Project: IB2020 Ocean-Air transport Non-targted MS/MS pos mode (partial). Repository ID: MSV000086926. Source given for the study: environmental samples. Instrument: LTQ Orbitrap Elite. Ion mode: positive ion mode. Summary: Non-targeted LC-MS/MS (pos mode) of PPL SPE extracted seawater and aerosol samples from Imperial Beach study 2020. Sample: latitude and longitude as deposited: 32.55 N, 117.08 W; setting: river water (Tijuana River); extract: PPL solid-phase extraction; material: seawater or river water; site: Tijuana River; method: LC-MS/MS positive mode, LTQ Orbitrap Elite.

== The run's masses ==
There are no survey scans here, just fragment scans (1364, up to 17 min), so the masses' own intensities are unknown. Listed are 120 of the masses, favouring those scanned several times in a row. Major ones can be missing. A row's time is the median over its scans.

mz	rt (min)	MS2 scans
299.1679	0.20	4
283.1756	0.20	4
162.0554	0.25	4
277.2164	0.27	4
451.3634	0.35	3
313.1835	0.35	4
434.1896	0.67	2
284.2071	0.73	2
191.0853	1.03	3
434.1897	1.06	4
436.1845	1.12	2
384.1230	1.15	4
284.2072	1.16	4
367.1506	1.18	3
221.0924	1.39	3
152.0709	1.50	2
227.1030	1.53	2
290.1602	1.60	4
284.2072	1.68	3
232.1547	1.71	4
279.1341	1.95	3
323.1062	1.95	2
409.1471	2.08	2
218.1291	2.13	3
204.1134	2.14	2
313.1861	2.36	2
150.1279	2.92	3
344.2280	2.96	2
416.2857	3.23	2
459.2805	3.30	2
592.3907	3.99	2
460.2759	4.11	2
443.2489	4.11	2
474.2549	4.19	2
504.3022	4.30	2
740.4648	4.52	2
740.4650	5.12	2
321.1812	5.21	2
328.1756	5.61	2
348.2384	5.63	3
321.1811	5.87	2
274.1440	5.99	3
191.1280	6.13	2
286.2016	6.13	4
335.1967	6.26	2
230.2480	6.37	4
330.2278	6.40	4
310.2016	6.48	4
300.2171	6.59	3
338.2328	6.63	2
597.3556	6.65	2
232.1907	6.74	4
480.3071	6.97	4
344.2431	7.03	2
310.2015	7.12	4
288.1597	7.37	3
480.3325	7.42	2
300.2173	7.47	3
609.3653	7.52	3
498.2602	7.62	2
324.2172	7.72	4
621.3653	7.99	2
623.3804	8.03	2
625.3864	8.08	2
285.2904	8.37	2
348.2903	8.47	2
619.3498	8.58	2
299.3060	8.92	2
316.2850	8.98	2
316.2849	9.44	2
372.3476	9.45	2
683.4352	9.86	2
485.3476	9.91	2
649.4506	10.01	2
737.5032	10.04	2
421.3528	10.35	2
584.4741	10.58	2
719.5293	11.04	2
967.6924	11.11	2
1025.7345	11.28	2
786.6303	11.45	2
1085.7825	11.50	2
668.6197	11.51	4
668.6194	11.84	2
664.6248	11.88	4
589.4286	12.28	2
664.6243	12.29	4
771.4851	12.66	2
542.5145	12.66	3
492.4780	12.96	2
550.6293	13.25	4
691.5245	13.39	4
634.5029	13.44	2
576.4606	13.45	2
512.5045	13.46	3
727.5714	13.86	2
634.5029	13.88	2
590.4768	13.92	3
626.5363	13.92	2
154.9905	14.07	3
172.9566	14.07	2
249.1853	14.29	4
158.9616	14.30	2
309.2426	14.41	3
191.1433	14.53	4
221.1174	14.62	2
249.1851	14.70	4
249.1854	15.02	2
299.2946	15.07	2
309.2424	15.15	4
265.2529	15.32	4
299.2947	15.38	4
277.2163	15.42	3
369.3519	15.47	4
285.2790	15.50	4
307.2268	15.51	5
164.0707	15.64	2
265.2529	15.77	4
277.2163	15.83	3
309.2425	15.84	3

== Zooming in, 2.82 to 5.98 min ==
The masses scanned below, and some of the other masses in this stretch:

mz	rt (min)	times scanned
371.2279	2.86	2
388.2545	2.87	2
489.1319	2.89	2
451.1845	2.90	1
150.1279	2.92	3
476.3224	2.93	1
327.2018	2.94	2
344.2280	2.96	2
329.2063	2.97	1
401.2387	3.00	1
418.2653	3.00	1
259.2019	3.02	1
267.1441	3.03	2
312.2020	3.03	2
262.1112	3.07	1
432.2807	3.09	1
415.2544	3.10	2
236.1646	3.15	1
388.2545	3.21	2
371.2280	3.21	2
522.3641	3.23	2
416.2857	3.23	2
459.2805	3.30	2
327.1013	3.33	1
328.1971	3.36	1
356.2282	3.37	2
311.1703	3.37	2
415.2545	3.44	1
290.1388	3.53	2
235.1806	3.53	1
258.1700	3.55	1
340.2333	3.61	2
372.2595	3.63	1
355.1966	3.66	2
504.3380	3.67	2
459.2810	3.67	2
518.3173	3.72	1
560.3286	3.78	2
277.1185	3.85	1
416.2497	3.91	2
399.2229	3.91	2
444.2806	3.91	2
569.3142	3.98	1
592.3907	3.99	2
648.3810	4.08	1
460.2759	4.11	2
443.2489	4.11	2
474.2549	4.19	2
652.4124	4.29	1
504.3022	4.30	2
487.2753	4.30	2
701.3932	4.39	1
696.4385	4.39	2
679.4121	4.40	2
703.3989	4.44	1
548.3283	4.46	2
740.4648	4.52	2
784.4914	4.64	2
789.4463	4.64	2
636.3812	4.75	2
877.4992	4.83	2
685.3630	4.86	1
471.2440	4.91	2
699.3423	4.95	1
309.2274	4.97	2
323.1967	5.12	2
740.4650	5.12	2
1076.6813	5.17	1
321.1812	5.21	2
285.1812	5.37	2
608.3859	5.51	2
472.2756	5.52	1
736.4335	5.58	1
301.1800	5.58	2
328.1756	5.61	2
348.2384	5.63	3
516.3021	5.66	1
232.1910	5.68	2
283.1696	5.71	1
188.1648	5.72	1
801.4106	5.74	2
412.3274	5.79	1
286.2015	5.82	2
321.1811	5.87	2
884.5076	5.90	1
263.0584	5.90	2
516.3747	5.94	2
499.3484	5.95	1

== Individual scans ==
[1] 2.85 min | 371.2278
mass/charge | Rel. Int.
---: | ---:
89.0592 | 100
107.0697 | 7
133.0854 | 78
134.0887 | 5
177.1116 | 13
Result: [M+H]+ of C16H34O9: Octaethylene glycol, OCCOCCOCCOCCOCCOCCOCCOCCO, or an isomer much like it. Estimated probability 0.93. Class: Organooxygen compounds.
Fragment ions:
  89.0592: C4H9O2+
  107.0697: C4H11O3+
  133.0854: C6H13O3+
  177.1116: C8H17O4+
Possible structures for C16H34O9 [M+H]+ (probability):
  0.46 Octaethylene glycol, OCCOCCOCCOCCOCCOCCOCCOCCO
  0.54 other

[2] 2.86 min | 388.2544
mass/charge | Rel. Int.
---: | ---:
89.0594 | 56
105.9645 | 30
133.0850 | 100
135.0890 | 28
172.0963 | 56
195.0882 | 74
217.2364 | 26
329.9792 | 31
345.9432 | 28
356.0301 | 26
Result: Elutes with scan 1, and together they fit one molecule, C16H34O9, as [M+H]+ there and [M+NH4]+ here. The ion is then C16H38NO9+.
Fragment ions:
  89.0594: C4H9O2+
  133.0850: C6H13O3+
  172.0963: C8H14NO3+
  195.0882: C10H13NO3+•

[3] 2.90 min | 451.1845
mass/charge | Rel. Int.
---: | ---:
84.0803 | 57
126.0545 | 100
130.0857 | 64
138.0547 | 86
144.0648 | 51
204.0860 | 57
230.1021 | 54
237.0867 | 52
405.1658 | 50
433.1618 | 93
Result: Small ions: 144.0648 C6H10NO3+, 138.0547 C7H8NO2+, 130.0857 C6H12NO2+, 126.0545 C6H8NO2+, 84.0803 C5H10N+. Commonly read as 84.0803 (lysine or pipecolate immonium), though other structures fit. Formula: undetermined. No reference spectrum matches.

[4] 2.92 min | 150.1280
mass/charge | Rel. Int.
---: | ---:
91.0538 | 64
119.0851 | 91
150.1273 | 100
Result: Ion formula C10H16N+; adduct and structure open. Estimated probability 1.00. Class: Benzene and substituted derivatives.
Fragment ions:
  91.0538: C7H7+ (C3H9N lost)
  119.0851: C9H11+ (CH5N lost)
  150.1273: C10H16N+ precursor

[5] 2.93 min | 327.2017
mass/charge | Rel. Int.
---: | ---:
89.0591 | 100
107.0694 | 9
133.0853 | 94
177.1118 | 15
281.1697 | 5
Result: [M+H]+ of C14H30O8: heptaethylene glycol, OCCOCCOCCOCCOCCOCCOCCO, or an isomer much like it. Estimated probability 0.93. Class: Organooxygen compounds.
Fragment ions:
  89.0591: C4H9O2+
  107.0694: C4H11O3+
  133.0853: C6H13O3+
  177.1118: C8H17O4+
Possible structures for C14H30O8 [M+H]+ (probability):
  0.48 heptaethylene glycol, OCCOCCOCCOCCOCCOCCOCCO
  0.52 other

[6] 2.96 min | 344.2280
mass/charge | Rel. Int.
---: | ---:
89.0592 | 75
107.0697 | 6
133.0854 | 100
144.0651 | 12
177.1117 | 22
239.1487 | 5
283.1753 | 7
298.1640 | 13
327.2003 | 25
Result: Best structure, with high confidence: heptaethylene glycol, OCCOCCOCCOCCOCCOCCOCCO (C14H30O8, [M+NH4]+). Estimated probability 0.94. Class: Organooxygen compounds.
Fragment ions:
  89.0592: C4H9O2+
  107.0697: C4H11O3+
  133.0854: C6H13O3+
  177.1117: C8H17O4+
  239.1487: C10H23O6+
  327.2003: C14H31O8+ (NH3 lost)
Possible structures for C14H30O8 [M+NH4]+ (probability):
  0.94 heptaethylene glycol, OCCOCCOCCOCCOCCOCCOCCO
  0.06 other

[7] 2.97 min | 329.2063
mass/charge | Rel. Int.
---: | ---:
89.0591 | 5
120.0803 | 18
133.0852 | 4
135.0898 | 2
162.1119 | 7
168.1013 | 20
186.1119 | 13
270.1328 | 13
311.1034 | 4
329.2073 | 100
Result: Tentative composition C16H29N2O5+. This scan alone may not settle the call. Estimated probability 0.72.
Fragment ions:
  89.0591: C4H9O2+
  120.0803: C8H10N+
  133.0852: C6H13O3+
  162.1119: C7H16NO3+
  168.1013: C9H14NO2+
  186.1119: C9H16NO3+
  270.1328: C13H20NO5+ (C3H9N lost)
  329.2073: C16H29N2O5+ precursor

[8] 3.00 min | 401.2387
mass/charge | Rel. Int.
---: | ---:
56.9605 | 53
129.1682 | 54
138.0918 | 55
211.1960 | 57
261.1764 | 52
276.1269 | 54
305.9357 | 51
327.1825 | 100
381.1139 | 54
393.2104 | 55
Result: Ion formula C17H37O10+; adduct and structure open. This scan alone may not settle the call.

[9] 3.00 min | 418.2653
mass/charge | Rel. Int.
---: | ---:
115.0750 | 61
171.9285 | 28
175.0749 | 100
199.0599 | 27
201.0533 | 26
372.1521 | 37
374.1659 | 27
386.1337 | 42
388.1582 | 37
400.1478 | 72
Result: Ion formula C17H40NO10+; adduct and structure open. This scan alone may not settle the call.

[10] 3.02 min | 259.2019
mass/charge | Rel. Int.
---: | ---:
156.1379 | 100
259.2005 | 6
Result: Tentative composition C13H27N2O3+. Estimated probability 0.58. Class: Carboxylic acids and derivatives.
Fragment ions:
  156.1379: C9H18NO+
  259.2005: C13H27N2O3+ precursor

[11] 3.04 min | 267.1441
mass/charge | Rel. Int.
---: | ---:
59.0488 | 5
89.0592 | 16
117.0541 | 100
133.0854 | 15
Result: Ion formula C11H23O7+; adduct and structure open. Estimated probability 1.00. Class: Carboxylic acids and derivatives.
Fragment ions:
  59.0488: C3H7O+
  89.0592: C4H9O2+
  117.0541: C5H9O3+
  133.0854: C6H13O3+

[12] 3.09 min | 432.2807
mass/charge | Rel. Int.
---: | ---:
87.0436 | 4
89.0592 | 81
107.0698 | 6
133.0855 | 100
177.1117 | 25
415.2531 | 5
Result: [M+NH4]+ of C18H38O10, probably Nonaethylene glycol, OCCOCCOCCOCCOCCOCCOCCOCCOCCO. Estimated probability 0.88. Class: Organooxygen compounds.
Fragment ions:
  87.0436: C4H7O2+
  89.0592: C4H9O2+
  107.0698: C4H11O3+
  133.0855: C6H13O3+
  177.1117: C8H17O4+
  415.2531: C18H39O10+ (NH3 lost)
Possible structures for C18H38O10 [M+NH4]+ (probability):
  0.88 Nonaethylene glycol, OCCOCCOCCOCCOCCOCCOCCOCCOCCO
  0.12 other

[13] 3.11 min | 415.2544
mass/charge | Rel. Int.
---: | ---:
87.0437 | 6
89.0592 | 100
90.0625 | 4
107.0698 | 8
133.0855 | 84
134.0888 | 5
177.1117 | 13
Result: Comes out with scan 12, and the two masses fit one molecule, C18H38O10, as [M+NH4]+ there and [M+H]+ here. C18H38O10, [M+H]+: Nonaethylene glycol or an isomer (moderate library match). OCCOCCOCCOCCOCCOCCOCCOCCOCCO. Compound class: Organic oxygen compounds > Organooxygen compounds.
Fragment ions:
  87.0437: C4H7O2+
  89.0592: C4H9O2+
  107.0698: C4H11O3+
  133.0855: C6H13O3+
  177.1117: C8H17O4+

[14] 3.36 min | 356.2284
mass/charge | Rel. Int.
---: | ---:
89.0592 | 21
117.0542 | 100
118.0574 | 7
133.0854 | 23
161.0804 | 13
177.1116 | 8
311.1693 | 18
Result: Likely formula C15H30O8 ([M+NH4]+, ion C15H34NO8+). Estimated probability 0.96.
Fragment ions:
  89.0592: C4H9O2+
  117.0542: C5H9O3+
  133.0854: C6H13O3+
  161.0804: C7H13O4+
  177.1116: C8H17O4+
  311.1693: C13H27O8+ (C2H7N lost)

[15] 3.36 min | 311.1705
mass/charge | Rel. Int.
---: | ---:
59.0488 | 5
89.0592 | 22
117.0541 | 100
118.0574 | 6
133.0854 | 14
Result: Ion formula C13H27O8+; adduct and structure open. Estimated probability 1.00. Class: Carboxylic acids and derivatives.
Fragment ions:
  59.0488: C3H7O+
  89.0592: C4H9O2+
  117.0541: C5H9O3+
  133.0854: C6H13O3+

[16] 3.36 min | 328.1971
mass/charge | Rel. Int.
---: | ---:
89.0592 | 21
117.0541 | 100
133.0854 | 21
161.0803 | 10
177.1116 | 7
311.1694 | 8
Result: [M+NH4]+ of C13H26O8, probably COC(=O)COCCOCCOCCOCCOCCO. Estimated probability 0.73. Class: Carboxylic acids and derivatives.
Fragment ions:
  89.0592: C4H9O2+
  117.0541: C5H9O3+
  133.0854: C6H13O3+
  161.0803: C7H13O4+
  177.1116: C8H17O4+
  311.1694: C13H27O8+ (NH3 lost)
Possible structures for C13H26O8 [M+NH4]+ (probability):
  0.73 COC(=O)COCCOCCOCCOCCOCCO
  0.27 other

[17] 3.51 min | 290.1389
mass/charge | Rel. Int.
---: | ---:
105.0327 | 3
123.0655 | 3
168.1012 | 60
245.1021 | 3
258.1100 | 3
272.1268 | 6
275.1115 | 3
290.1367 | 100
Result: [M+H]+ of C16H19NO4, probably Benzoylecgonine, CN1C2CCC1C(C(=O)O)C(OC(=O)c1ccccc1)C2. Estimated probability 0.87. Class: Benzene and substituted derivatives.
Fragment ions:
  105.0327: C7H5O+ benzoyl
  123.0655: C4H11O4+
  168.1012: C9H14NO2+
  272.1268: C16H18NO3+ (H2O lost)
  290.1367: C16H20NO4+ precursor
Possible structures for C16H19NO4 [M+H]+ (probability):
  0.87 Benzoylecgonine, CN1C2CCC1C(C(=O)O)C(OC(=O)c1ccccc1)C2
  0.13 other

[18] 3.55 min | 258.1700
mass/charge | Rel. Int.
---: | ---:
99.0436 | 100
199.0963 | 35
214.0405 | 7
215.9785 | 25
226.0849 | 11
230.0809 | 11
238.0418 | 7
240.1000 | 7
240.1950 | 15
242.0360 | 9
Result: Tentative composition C13H24NO4+. Estimated probability 0.76.
Fragment ions:
  99.0436: C5H7O2+
  199.0963: C10H15O4+ (C3H9N lost)

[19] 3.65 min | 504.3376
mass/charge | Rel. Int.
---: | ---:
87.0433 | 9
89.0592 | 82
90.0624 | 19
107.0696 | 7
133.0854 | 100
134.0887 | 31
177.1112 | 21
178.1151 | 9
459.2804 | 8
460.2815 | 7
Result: Likely formula C22H46O11 ([M+NH4]+, ion C22H50NO11+). Estimated probability 0.95. Class: Organooxygen compounds.
Fragment ions:
  87.0433: C4H7O2+
  89.0592: C4H9O2+
  107.0696: C4H11O3+
  133.0854: C6H13O3+
  177.1112: C8H17O4+
Possible structures for C22H46O11 [M+NH4]+ (probability):
  0.51 CCOCCOCCOCCOCCOCCOCCOCCOCCOCCOCCO
  0.09 OCCOCCOCCOCCOCCCCOCCOCCOCCOCCOCCO
  0.40 other

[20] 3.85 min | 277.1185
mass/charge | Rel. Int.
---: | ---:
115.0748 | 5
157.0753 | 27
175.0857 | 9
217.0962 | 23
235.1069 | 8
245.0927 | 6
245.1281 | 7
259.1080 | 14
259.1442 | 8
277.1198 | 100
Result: Likely formula C14H16N2O4 ([M+H]+, ion C14H17N2O4+). Estimated probability 0.85.
Fragment ions:
  115.0748: C6H11O2+
  157.0753: C10H9N2+
  175.0857: C10H11N2O+
  217.0962: C12H13N2O2+ (C2H4O2 lost)
  235.1069: C12H15N2O3+ (C2H2O lost)
  277.1198: C14H17N2O4+ precursor
Possible structures for C14H16N2O4 [M+H]+ (probability):
  0.13 COC(=O)C1CC2(O)c3ccccc3NC2N1C(C)=O
  0.05 COC(=O)C(Cc1c(O)[nH]c2ccccc12)NC(C)=O
  0.04 methyl 2-acetamido-3-(1-hydroxyindol-3-yl)propanoate, COC(=O)C(Cc1cn(O)c2ccccc12)NC(C)=O
  0.78 other

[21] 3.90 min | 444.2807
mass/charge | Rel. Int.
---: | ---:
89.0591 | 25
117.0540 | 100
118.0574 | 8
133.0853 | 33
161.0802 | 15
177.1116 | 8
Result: Likely formula C19H38O10 ([M+NH4]+, ion C19H42NO10+). Estimated probability 0.95. Class: Carboxylic acids and derivatives.
Fragment ions:
  89.0591: C4H9O2+
  117.0540: C5H9O3+
  133.0853: C6H13O3+
  161.0802: C7H13O4+
  177.1116: C8H17O4+

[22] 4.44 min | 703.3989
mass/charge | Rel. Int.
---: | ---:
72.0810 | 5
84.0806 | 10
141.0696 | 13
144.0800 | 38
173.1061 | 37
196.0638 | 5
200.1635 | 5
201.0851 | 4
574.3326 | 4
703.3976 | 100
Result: Small ions: 144.0800 C10H10N+, 141.0696 C11H9+, 84.0806 C5H10N+. Commonly read as 84.0806 (lysine or pipecolate immonium), though other structures fit. Formula: undetermined. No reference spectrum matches.

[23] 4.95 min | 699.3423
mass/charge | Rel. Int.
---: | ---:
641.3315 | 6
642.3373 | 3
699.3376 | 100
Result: [M+Na]+ of C29H56O17; best candidate, uncertain: COC(=O)COCCOCCOCCOCCOCCOCCOCCOCCOCCOCCOCCOCCOCC(=O)O. Estimated probability 0.57. Class: Carboxylic acids and derivatives. This ion alone may not settle the call.
Fragment ions:
  641.3315: C27H54NaO15+ (C2H2O2 lost)
  699.3376: C29H56NaO17+ precursor

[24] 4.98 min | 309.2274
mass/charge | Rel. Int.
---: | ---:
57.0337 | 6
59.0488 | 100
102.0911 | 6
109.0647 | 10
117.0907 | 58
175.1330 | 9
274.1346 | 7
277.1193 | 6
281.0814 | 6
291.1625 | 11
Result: Likely formula C15H32O6 ([M+H]+, ion C15H33O6+). Estimated probability 0.95. Class: Organooxygen compounds.
Fragment ions:
  57.0337: C3H5O+
  59.0488: C3H7O+
  109.0647: C7H9O+
  117.0907: C6H13O2+
  175.1330: C9H19O3+

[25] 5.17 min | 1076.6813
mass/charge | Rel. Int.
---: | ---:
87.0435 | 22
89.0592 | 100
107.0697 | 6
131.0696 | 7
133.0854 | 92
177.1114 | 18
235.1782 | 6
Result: Tentative composition C48H102NO24+. Estimated probability 0.68. Class: Organooxygen compounds.
Fragment ions:
  87.0435: C4H7O2+
  89.0592: C4H9O2+
  107.0697: C4H11O3+
  131.0696: C6H11O3+
  133.0854: C6H13O3+
  177.1114: C8H17O4+
Possible structures for C48H98O24 [M+NH4]+ (probability):
  0.15 OCCOCCOCCOCCOCCOCCOCCOCCOCCOCCOCCOCCCCOCCOCCOCCOCCOCCOCCOCCOCCOCCOCCOCCO
  0.06 CCC(COCCOCCOCCOCCOCCOCCOCCO)(COCCOCCOCCOCCOCCOCCOCCO)COCCOCCOCCOCCOCCOCCOCCO (in silico)
  0.79 other

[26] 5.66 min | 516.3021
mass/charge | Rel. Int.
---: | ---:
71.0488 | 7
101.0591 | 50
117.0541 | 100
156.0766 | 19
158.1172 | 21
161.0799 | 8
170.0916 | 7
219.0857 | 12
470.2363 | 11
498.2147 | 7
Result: Ion formula C22H46NO12+; adduct and structure open. This scan alone may not settle the call. Estimated probability 0.97.
Fragment ions:
  71.0488: C4H7O+
  101.0591: C5H9O2+
  117.0541: C5H9O3+
  158.1172: C8H16NO2+
  161.0799: C7H13O4+
  219.0857: C9H15O6+

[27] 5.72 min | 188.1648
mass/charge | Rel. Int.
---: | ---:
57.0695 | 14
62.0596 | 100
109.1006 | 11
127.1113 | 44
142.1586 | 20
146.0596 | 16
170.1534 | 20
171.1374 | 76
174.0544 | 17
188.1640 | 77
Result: [M+H]+ of C10H21NO2; best candidate, uncertain: NAE 8:0, CCCCCCCC(=O)NCCO. Estimated probability 0.53. Class: Organonitrogen compounds.
Fragment ions:
  57.0695: C4H9+
  62.0596: C2H8NO+
  109.1006: C8H13+
  127.1113: C8H15O+ (C2H7NO lost)
  142.1586: C9H20N+ (CH2O2 lost)
  170.1534: C10H20NO+ (H2O lost)
  171.1374: C10H19O2+ (NH3 lost)
  188.1640: C10H22NO2+ precursor
Possible structures for C10H21NO2 [M+H]+ (probability):
  0.53 NAE 8:0, CCCCCCCC(=O)NCCO
  0.03 2-aminoethyl octanoate, CCCCCCCC(=O)OCCN (in silico)
  0.44 other

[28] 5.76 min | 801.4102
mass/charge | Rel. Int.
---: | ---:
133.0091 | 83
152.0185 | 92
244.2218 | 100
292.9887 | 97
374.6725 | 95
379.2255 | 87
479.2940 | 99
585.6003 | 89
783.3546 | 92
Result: Ion formula C34H66NaO19+; adduct and structure open. This ion alone may not settle the call.

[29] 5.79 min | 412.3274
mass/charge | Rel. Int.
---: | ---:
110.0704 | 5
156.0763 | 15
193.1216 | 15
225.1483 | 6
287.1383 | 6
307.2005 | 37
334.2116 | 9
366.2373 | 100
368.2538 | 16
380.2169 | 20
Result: Tentative composition C20H46NO7+. This scan alone may not settle the call.

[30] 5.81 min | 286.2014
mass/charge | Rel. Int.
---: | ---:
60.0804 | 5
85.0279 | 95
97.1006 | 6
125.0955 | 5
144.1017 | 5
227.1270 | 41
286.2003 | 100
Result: Ion formula C15H28NO4+; adduct and structure open. Estimated probability 1.00. Class: Fatty Acyls.
Fragment ions:
  60.0804: C3H10N+
  85.0279: C4H5O2+
  97.1006: C7H13+
  125.0955: C8H13O+
  144.1017: C7H14NO2+
  227.1270: C12H19O4+ (C3H9N lost)
  286.2003: C15H28NO4+ precursor

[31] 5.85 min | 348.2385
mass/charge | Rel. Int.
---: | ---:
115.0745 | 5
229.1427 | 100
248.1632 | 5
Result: Likely formula C17H30O6 ([M+NH4]+, ion C17H34NO6+). Estimated probability 0.87.
Fragment ions:
  115.0745: C6H11O2+
  229.1427: C12H21O4+
  248.1632: C15H22NO2+
Possible structures for C17H30O6 [M+NH4]+ (probability):
  0.18 (3-butanoyloxy-2-pentanoyloxypropyl) pentanoate, CCCCC(=O)OCC(COC(=O)CCC)OC(=O)CCCC
  0.04 (2-butanoyloxy-3-pentanoyloxypropyl) pentanoate, CCCCC(=O)OCC(COC(=O)CCCC)OC(=O)CCC
  0.78 other

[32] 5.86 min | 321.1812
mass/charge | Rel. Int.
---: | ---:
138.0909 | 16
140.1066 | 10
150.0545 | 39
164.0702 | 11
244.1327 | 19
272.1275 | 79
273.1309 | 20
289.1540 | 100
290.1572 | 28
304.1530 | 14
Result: Likely formula C17H24N2O4 ([M+H]+, ion C17H25N2O4+). Estimated probability 0.86.
Fragment ions:
  138.0909: C8H12NO+
  140.1066: C8H14NO+
  150.0545: C8H8NO2+
  164.0702: C9H10NO2+
  244.1327: C15H18NO2+ (C2H7NO2 lost)
  272.1275: C16H18NO3+
  289.1540: C16H21N2O3+ (CH4O lost)
  304.1530: C17H22NO4+ (NH3 lost)

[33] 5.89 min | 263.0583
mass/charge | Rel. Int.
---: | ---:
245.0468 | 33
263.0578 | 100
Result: Best structure, with high confidence: Clonixin, Cc1c(Cl)cccc1Nc1ncccc1C(=O)O (C13H11ClN2O2, [M+H]+). Estimated probability 0.94.
Fragment ions:
  245.0468: C13H10ClN2O+ (H2O lost)
  263.0578: C13H12ClN2O2+ precursor
Possible structures for C13H11ClN2O2 [M+H]+ (probability):
  0.94 Clonixin, Cc1c(Cl)cccc1Nc1ncccc1C(=O)O
  0.06 other

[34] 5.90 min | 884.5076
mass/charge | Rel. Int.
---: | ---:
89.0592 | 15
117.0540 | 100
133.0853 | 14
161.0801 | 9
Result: Small ions: 161.0801 C7H13O4+, 133.0853 C6H13O3+, 117.0540 C5H9O3+, 89.0592 C4H9O2+. Formula: undetermined. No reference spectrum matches.

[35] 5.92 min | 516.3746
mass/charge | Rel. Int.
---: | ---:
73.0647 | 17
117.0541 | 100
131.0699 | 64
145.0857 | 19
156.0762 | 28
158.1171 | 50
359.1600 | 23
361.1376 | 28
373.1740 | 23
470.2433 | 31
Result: Ion formula C24H54NO10+; adduct and structure open. This scan alone may not settle the call. Estimated probability 0.93.
Fragment ions:
  73.0647: C4H9O+
  117.0541: C5H9O3+
  131.0699: C6H11O3+
  145.0857: C7H13O3+
  158.1171: C8H16NO2+

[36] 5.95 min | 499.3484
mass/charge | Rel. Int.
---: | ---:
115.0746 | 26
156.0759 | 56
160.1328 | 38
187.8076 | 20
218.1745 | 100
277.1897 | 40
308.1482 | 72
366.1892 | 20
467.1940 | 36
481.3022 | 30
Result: Ion formula C24H51O10+; adduct and structure open. This scan alone may not settle the call.

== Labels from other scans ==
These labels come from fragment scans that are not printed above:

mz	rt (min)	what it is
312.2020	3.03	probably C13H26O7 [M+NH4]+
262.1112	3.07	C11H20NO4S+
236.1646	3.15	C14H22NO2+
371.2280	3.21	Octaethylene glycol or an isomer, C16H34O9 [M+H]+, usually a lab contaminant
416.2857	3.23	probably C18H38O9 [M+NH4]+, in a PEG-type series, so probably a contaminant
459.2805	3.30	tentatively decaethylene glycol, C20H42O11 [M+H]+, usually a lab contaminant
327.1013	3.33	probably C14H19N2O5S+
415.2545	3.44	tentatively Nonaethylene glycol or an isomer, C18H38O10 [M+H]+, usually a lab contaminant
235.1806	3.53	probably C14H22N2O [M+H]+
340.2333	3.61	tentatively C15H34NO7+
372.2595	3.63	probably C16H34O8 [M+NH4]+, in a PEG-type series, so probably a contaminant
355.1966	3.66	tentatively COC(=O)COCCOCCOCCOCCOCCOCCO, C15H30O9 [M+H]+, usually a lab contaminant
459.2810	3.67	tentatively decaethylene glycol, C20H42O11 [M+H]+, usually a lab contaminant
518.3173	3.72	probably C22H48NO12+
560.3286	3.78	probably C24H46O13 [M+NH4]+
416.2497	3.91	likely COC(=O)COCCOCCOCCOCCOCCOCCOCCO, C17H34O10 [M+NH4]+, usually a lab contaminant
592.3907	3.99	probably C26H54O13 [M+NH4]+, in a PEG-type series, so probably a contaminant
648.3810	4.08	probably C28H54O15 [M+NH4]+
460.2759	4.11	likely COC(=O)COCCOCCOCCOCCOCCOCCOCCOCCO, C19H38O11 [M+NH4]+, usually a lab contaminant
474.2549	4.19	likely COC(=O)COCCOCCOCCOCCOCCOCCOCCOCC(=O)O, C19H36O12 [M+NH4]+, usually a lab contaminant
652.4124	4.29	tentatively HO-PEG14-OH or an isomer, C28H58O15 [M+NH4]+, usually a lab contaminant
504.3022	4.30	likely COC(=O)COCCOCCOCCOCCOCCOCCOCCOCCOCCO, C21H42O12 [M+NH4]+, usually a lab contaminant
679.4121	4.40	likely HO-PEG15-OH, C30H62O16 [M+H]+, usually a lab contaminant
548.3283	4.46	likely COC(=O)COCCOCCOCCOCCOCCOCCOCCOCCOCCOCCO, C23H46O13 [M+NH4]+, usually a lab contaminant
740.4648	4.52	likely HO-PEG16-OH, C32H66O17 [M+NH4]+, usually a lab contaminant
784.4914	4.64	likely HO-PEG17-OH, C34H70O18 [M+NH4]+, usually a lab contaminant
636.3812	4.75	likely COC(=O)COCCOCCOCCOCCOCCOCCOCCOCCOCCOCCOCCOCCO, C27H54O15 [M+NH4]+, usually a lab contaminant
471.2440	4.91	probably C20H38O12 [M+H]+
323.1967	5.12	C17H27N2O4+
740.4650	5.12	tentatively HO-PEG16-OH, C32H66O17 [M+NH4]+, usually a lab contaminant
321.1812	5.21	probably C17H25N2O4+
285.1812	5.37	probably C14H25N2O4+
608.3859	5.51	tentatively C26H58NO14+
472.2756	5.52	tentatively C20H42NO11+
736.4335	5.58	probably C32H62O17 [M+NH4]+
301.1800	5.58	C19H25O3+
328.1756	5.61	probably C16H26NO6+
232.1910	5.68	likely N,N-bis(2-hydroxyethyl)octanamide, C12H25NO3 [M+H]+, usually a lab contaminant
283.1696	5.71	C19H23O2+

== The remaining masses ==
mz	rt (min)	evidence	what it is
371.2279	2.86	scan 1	Octaethylene glycol or an isomer, C16H34O9 [M+H]+, usually a lab contaminant
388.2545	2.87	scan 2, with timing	probably [M+NH4]+ of the molecule that gives 371.2279 (Octaethylene glycol or an isomer), usually a lab contaminant
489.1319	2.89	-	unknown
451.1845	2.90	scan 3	unknown
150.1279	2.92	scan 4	C10H16N+
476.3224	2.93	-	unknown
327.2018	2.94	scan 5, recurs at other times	heptaethylene glycol or an isomer, C14H30O8 [M+H]+, usually a lab contaminant (perhaps background, or a peak's tail)
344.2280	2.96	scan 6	heptaethylene glycol, C14H30O8 [M+NH4]+, usually a lab contaminant
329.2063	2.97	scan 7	tentatively C16H29N2O5+
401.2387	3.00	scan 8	probably C17H37O10+
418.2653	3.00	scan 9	probably C17H40NO10+
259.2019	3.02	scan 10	tentatively C13H27N2O3+
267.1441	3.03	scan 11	C11H23O7+, in a PEG-type series, so probably a contaminant
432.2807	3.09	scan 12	likely Nonaethylene glycol, C18H38O10 [M+NH4]+, usually a lab contaminant
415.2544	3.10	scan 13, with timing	probably [M+H]+ of the molecule that gives 432.2807 (likely Nonaethylene glycol), usually a lab contaminant
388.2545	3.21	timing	probably [M+NH4]+ of the molecule that gives 371.2280 (Octaethylene glycol or an isomer), usually a lab contaminant
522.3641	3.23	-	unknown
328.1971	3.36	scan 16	likely COC(=O)COCCOCCOCCOCCOCCO, C13H26O8 [M+NH4]+, usually a lab contaminant
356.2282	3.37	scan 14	probably C15H30O8 [M+NH4]+
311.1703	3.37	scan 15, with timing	probably [M+H]+ of the molecule that gives 328.1971 (likely COC(=O)COCCOCCOCCOCCOCCO), usually a lab contaminant
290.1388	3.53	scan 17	likely Benzoylecgonine, C16H19NO4 [M+H]+
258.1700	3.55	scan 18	tentatively C13H24NO4+
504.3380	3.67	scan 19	probably C22H46O11 [M+NH4]+, in a PEG-type series, so probably a contaminant
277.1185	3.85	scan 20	probably C14H16N2O4 [M+H]+
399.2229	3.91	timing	probably [M+H]+ of the molecule that gives 416.2497 (likely COC(=O)COCCOCCOCCOCCOCCOCCOCCO), usually a lab contaminant
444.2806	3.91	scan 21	probably C19H38O10 [M+NH4]+
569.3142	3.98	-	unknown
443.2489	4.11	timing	probably [M+H]+ of the molecule that gives 460.2759 (likely COC(=O)COCCOCCOCCOCCOCCOCCOCCOCCO), usually a lab contaminant
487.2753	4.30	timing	probably [M+H]+ of the molecule that gives 504.3022 (likely COC(=O)COCCOCCOCCOCCOCCOCCOCCOCCOCCO), usually a lab contaminant
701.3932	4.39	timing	probably [M+Na]+ of the molecule that gives 679.4121 (likely HO-PEG15-OH), usually a lab contaminant
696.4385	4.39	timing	probably [M+NH4]+ of the molecule that gives 679.4121 (likely HO-PEG15-OH), usually a lab contaminant
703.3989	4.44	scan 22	unknown
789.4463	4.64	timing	probably [M+Na]+ of the molecule that gives 784.4914 (likely HO-PEG17-OH), usually a lab contaminant
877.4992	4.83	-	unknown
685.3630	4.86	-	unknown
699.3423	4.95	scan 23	tentatively COC(=O)COCCOCCOCCOCCOCCOCCOCCOCCOCCOCCOCCOCCOCC(=O)O, C29H56O17 [M+Na]+, usually a lab contaminant
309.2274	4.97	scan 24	probably C15H32O6 [M+H]+
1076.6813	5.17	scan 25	tentatively C48H102NO24+
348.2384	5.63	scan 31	probably C17H30O6 [M+NH4]+
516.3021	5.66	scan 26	probably C22H46NO12+
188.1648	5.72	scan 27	tentatively NAE 8:0, C10H21NO2 [M+H]+
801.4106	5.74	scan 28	probably C34H66NaO19+, in a PEG-type series, so probably a contaminant
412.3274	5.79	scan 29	tentatively C20H46NO7+
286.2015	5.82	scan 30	C15H28NO4+
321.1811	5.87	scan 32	probably C17H24N2O4 [M+H]+
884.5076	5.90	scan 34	unknown
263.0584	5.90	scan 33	Clonixin, C13H11ClN2O2 [M+H]+
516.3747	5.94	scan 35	probably C24H54NO10+
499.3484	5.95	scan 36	probably C24H51O10+

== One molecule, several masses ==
- At 2.86 min, 2 masses probably come from one molecule, Octaethylene glycol or an isomer (C16H34O9), usually a lab contaminant: 371.2279 [M+H]+ and 388.2545 [M+NH4]+.
- At 3.09 min, 2 masses probably come from one molecule, likely Nonaethylene glycol (C18H38O10), usually a lab contaminant: 432.2807 [M+NH4]+ and 415.2544 [M+H]+.
- At 3.21 min, 2 masses probably come from one molecule, Octaethylene glycol or an isomer (C16H34O9), usually a lab contaminant: 371.2280 [M+H]+ and 388.2545 [M+NH4]+.
- At 3.36 min, 2 masses probably come from one molecule, likely COC(=O)COCCOCCOCCOCCOCCO (C13H26O8), usually a lab contaminant: 328.1971 [M+NH4]+ and 311.1703 [M+H]+.
- At 3.91 min, 2 masses probably come from one molecule, likely COC(=O)COCCOCCOCCOCCOCCOCCOCCO (C17H34O10), usually a lab contaminant: 416.2497 [M+NH4]+ and 399.2229 [M+H]+.
- At 4.11 min, 2 masses probably come from one molecule, likely COC(=O)COCCOCCOCCOCCOCCOCCOCCOCCO (C19H38O11), usually a lab contaminant: 460.2759 [M+NH4]+ and 443.2489 [M+H]+.
- At 4.30 min, 2 masses probably come from one molecule, likely COC(=O)COCCOCCOCCOCCOCCOCCOCCOCCOCCO (C21H42O12), usually a lab contaminant: 504.3022 [M+NH4]+ and 487.2753 [M+H]+.
- At 4.40 min, 3 masses probably come from one molecule, likely HO-PEG15-OH (C30H62O16), usually a lab contaminant: 679.4121 [M+H]+, 701.3932 [M+Na]+ and 696.4385 [M+NH4]+.
- At 4.64 min, 2 masses probably come from one molecule, likely HO-PEG17-OH (C34H70O18), usually a lab contaminant: 784.4914 [M+NH4]+ and 789.4463 [M+Na]+.